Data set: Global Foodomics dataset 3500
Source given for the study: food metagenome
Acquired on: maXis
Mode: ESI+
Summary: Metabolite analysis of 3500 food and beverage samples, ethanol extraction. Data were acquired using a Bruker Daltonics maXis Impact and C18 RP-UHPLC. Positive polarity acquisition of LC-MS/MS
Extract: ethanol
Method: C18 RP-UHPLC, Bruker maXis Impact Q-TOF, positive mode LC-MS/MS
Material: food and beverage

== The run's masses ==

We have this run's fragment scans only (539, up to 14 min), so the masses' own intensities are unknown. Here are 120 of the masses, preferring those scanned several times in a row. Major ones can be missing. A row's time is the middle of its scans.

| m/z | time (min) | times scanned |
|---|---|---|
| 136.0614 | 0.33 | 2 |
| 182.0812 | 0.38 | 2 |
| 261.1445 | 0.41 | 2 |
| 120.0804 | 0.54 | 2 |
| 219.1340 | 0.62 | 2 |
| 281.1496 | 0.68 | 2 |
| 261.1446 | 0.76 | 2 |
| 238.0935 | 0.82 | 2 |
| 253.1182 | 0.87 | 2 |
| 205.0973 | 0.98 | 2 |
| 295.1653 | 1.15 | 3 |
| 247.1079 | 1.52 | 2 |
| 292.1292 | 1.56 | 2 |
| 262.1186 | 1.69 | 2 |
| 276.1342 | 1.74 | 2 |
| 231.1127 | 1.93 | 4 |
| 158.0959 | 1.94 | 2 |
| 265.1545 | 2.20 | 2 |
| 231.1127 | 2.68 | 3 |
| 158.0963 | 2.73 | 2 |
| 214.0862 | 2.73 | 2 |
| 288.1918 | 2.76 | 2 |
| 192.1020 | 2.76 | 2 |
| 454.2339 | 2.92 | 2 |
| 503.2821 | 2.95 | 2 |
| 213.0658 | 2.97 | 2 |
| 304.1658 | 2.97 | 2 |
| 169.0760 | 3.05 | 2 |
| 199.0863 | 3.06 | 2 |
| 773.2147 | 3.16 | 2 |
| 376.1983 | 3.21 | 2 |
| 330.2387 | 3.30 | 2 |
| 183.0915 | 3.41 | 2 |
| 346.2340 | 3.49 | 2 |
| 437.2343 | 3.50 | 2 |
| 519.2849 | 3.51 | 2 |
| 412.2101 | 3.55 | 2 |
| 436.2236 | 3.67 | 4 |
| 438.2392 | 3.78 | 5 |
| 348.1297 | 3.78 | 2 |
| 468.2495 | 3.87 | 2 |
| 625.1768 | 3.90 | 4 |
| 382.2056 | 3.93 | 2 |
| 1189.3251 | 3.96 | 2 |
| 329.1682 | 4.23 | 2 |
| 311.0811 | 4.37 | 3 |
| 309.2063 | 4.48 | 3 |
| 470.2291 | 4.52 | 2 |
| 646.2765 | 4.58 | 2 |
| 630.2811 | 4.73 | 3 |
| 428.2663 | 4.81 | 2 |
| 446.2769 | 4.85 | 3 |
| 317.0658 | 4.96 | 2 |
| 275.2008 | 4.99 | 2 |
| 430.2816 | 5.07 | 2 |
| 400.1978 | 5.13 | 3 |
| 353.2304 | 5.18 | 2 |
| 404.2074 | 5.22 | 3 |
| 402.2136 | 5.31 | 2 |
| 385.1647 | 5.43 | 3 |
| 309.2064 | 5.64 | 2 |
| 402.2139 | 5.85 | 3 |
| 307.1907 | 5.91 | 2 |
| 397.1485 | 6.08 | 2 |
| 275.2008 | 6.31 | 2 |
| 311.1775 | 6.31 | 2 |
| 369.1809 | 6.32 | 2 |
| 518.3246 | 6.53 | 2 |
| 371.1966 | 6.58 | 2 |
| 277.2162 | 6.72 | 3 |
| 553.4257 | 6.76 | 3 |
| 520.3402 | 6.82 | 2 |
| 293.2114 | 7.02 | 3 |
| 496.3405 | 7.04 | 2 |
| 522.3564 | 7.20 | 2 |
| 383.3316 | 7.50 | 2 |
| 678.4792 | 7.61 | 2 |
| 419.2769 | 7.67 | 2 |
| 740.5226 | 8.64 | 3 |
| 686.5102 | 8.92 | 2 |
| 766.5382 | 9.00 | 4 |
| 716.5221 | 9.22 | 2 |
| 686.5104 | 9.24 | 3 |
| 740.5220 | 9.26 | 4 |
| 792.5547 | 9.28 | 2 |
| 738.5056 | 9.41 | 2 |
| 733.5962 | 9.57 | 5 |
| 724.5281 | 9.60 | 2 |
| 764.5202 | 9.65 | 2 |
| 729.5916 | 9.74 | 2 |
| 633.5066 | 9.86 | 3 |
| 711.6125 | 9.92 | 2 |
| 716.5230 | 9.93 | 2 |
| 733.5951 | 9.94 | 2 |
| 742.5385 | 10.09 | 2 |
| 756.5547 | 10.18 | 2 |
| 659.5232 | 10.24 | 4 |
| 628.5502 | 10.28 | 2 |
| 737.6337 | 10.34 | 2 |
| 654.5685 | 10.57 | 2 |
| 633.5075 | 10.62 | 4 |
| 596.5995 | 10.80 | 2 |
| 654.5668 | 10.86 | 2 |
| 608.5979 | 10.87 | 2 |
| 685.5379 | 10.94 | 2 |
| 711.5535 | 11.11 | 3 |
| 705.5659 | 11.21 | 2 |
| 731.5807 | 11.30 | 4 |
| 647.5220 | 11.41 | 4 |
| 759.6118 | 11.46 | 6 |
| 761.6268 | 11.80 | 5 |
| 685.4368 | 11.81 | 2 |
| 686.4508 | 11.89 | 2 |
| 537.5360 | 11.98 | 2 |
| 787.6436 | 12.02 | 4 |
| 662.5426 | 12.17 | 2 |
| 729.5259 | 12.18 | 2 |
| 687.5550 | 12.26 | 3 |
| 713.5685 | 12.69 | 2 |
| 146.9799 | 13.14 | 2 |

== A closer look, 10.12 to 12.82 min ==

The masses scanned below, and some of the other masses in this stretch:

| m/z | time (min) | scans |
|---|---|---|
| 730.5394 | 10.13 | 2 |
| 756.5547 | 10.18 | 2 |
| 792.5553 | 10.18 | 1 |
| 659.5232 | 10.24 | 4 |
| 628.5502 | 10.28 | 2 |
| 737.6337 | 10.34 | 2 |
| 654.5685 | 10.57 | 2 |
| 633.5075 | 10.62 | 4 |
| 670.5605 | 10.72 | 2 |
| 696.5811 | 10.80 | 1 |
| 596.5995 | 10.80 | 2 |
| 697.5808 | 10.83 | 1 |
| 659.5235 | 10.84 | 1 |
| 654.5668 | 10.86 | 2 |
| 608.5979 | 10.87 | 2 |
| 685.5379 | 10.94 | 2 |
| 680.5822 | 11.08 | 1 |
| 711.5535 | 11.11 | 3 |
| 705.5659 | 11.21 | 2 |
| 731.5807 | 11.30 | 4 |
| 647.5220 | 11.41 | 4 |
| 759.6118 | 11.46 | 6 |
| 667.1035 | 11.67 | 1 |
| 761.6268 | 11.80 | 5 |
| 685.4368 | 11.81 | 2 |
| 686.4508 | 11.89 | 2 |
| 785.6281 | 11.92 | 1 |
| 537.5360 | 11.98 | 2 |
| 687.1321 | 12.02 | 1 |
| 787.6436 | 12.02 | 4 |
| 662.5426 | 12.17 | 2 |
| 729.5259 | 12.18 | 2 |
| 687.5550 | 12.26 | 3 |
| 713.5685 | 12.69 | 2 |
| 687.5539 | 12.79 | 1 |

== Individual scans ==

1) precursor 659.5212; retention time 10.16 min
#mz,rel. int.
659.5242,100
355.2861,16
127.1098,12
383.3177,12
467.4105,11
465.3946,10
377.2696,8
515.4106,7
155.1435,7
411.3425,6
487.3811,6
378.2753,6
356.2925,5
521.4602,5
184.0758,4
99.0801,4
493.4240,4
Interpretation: Ion formula C39H72NaO6+; adduct and structure open. A better scan would help confirm this.

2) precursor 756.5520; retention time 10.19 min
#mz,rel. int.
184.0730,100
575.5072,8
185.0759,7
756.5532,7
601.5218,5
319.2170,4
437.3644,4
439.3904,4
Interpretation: [M+H]+ of PC 34:3, C42H78NO8P (rule-based lipid annotation). Only the total of carbons and double bonds is known.
Annotated peaks:
  756.5532 C42H79NO8P+ precursor
  184.0730 C5H15NO4P+

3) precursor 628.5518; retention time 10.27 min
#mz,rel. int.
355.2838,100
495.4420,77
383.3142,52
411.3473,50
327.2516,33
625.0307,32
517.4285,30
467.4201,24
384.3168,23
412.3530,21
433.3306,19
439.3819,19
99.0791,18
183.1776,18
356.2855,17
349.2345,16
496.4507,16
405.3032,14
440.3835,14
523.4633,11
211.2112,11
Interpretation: Ion formula probably C37H74NO6+. This ion alone may not settle the call. Estimated probability 0.84.
Annotated peaks:
  496.4507 C34H58NO+
  495.4420 C34H57NO+•
  411.3473 C25H47O4+
  383.3142 C23H43O4+
  355.2838 C21H39O4+
  327.2516 C19H35O4+

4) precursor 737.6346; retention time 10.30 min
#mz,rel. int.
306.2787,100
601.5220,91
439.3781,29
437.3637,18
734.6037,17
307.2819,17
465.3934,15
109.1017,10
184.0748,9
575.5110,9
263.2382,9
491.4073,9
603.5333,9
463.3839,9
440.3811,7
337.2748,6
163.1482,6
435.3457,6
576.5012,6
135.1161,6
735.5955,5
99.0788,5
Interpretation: Fragments with one fitting formula: 163.1482 C12H19+, 135.1161 C10H15+.

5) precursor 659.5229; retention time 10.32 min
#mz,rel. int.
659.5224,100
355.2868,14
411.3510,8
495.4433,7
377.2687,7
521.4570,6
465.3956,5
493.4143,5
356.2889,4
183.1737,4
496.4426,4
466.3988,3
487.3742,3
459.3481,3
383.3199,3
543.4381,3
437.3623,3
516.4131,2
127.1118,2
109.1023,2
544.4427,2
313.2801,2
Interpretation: Ion formula C39H72NaO6+; adduct and structure open. A better scan would help confirm this.

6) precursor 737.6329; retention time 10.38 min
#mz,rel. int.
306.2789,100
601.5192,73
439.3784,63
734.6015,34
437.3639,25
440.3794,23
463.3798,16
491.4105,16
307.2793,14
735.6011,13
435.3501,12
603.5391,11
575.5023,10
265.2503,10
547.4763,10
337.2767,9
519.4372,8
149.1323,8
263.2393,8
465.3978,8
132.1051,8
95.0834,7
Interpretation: Fragments with one fitting formula: 149.1323 C11H17+.

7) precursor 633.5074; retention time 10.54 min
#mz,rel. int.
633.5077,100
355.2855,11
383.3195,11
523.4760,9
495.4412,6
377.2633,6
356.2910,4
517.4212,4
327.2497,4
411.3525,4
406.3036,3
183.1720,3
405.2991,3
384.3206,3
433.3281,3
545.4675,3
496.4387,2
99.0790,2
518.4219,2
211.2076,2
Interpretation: Ion formula C37H70NaO6+; adduct and structure open. A better scan would help confirm this.

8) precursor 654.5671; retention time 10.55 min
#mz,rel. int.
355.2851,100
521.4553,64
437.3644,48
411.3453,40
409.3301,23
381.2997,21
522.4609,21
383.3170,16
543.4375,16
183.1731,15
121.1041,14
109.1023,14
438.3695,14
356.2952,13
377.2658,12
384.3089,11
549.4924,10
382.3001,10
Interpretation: Ion formula C39H76NO6+; adduct and structure open. Estimated probability 0.97. Class: Glycerolipids.
Annotated peaks:
  521.4553 C33H61O4+ (C6H15NO2 lost)
  411.3453 C25H47O4+
  409.3301 C25H45O4+
  384.3089 C22H42NO4+
  381.2997 C23H41O4+
  356.2952 C24H38NO+
  355.2851 C24H37NO+•
  183.1731 C12H23O+

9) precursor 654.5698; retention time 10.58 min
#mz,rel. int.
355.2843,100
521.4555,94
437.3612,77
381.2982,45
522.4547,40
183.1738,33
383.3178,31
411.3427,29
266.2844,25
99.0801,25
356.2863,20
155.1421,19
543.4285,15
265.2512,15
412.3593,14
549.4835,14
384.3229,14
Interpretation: Ion formula C39H76NO6+; adduct and structure open. Estimated probability 0.99. Class: Glycerolipids.
Annotated peaks:
  521.4555 C33H61O4+ (C6H15NO2 lost)
  437.3612 C27H49O4+
  381.2982 C23H41O4+
  355.2843 C21H39O4+
  266.2844 C18H36N+
  265.2512 C18H33O+
  183.1738 C12H23O+
  155.1421 C10H19O+
  99.0801 C6H11O+

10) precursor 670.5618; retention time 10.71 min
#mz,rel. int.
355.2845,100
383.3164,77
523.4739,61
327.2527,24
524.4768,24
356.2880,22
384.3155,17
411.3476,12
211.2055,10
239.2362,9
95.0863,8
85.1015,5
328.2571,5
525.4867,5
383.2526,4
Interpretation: Ion formula C39H76NO7+; adduct and structure open. Estimated probability 0.93. Class: Glycerolipids.
Annotated peaks:
  525.4867 C33H65O4+ (C6H11NO3 lost)
  523.4739 C36H61NO+•
  411.3476 C25H47O4+
  355.2845 C21H39O4+
  327.2527 C19H35O4+
  239.2362 C16H31O+
  211.2055 C14H27O+
  95.0863 C7H11+
  85.1015 C6H13+

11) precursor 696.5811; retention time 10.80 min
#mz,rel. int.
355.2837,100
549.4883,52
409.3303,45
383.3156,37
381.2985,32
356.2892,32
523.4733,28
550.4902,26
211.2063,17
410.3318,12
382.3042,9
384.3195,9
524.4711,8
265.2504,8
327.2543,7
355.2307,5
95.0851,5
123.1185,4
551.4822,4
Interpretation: Ion formula probably C41H78NO7+.
Annotated peaks:
  551.4822 C38H63O2+
  549.4883 C35H65O4+ (C6H13NO3 lost)
  409.3303 C25H45O4+
  383.3156 C23H43O4+
  381.2985 C23H41O4+
  355.2837 C21H39O4+
  95.0851 C7H11+

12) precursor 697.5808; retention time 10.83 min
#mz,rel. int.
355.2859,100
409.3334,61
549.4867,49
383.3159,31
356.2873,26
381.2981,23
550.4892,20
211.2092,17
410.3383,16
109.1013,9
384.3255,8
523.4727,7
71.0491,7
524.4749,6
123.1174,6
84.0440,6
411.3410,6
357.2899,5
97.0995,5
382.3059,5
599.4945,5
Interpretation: Ion formula C41H78NO7+; adduct and structure open. Estimated probability 0.90. Class: Glycerolipids. What was isolated is the M+1 isotope of that ion.

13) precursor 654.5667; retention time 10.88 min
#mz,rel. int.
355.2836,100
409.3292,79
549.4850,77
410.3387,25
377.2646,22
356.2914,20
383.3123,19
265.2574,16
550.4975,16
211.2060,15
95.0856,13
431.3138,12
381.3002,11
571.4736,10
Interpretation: C39H76NO6+; most likely C39H72O6 as [M+NH4]+. No structure assigned. Estimated probability 1.00. Class: Glycerolipids.
Annotated peaks:
  550.4975 C38H64NO+
  549.4850 C35H65O4+ (C4H11NO2 lost)
  409.3292 C25H45O4+
  381.3002 C23H41O4+
  355.2836 C21H39O4+
  211.2060 C14H27O+
  95.0856 C7H11+

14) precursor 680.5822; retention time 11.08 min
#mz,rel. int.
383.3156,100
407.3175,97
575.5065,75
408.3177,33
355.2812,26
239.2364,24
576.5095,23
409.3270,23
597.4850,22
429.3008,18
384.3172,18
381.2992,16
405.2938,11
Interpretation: Ion formula probably C41H78NO6+. This ion alone may not settle the call.

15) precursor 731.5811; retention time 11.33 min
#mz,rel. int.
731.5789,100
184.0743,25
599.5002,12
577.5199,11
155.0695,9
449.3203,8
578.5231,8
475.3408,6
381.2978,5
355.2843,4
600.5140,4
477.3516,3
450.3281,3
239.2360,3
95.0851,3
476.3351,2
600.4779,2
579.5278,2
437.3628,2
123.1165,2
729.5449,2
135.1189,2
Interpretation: Fragments with one fitting formula: 123.1165 C9H15+, 95.0851 C7H11+.

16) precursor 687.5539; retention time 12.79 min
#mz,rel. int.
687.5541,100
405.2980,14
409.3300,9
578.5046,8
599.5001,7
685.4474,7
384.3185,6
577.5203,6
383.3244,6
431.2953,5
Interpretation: Ion formula probably C41H76NaO6+.
Annotated peaks:
  687.5541 C41H76NaO6+ precursor
  578.5046 C40H66O2+•
  409.3300 C25H45O4+

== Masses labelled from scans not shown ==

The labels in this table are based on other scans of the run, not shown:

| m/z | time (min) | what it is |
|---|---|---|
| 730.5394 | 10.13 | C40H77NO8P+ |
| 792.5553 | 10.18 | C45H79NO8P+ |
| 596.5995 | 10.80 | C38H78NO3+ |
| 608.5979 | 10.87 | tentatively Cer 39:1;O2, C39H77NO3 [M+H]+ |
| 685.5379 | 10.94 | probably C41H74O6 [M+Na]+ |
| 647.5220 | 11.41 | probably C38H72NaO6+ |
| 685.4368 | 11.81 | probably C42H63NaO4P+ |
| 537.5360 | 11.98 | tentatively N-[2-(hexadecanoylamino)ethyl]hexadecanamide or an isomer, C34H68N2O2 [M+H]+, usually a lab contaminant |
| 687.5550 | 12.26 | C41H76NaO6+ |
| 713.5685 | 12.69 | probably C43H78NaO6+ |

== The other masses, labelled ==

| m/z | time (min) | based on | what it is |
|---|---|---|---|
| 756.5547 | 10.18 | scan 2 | PC 34:3, C42H78NO8P [M+H]+ |
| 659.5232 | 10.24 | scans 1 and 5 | probably C39H72NaO6+ |
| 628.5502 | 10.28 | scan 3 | tentatively C37H74NO6+ |
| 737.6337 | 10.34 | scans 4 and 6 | unlabelled |
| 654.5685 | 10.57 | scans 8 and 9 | C39H76NO6+ |
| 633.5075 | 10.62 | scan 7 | probably C37H70NaO6+ |
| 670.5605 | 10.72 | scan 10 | C39H76NO7+ |
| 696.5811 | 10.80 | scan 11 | tentatively C41H78NO7+ |
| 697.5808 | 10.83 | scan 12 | perhaps an isotope peak of C41H78NO7+ |
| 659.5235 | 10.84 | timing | probably [M+Na]+ of the molecule that gives 654.5668 (C39H72O6) |
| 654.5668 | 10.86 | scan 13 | probably C39H72O6 [M+NH4]+ |
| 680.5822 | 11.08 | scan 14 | tentatively C41H78NO6+ |
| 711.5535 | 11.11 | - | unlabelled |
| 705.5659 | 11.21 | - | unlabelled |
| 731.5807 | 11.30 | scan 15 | unlabelled |
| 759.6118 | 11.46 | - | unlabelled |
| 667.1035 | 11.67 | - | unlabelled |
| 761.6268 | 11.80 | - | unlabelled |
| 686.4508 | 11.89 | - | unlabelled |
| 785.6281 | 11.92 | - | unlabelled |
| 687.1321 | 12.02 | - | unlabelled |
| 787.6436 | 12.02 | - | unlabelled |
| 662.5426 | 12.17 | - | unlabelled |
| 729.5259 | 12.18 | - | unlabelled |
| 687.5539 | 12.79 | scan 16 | tentatively C41H76NaO6+ |

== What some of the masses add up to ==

- At 10.86 min, 2 masses probably come from one molecule, C39H72O6: 654.5668 [M+NH4]+ and 659.5235 [M+Na]+.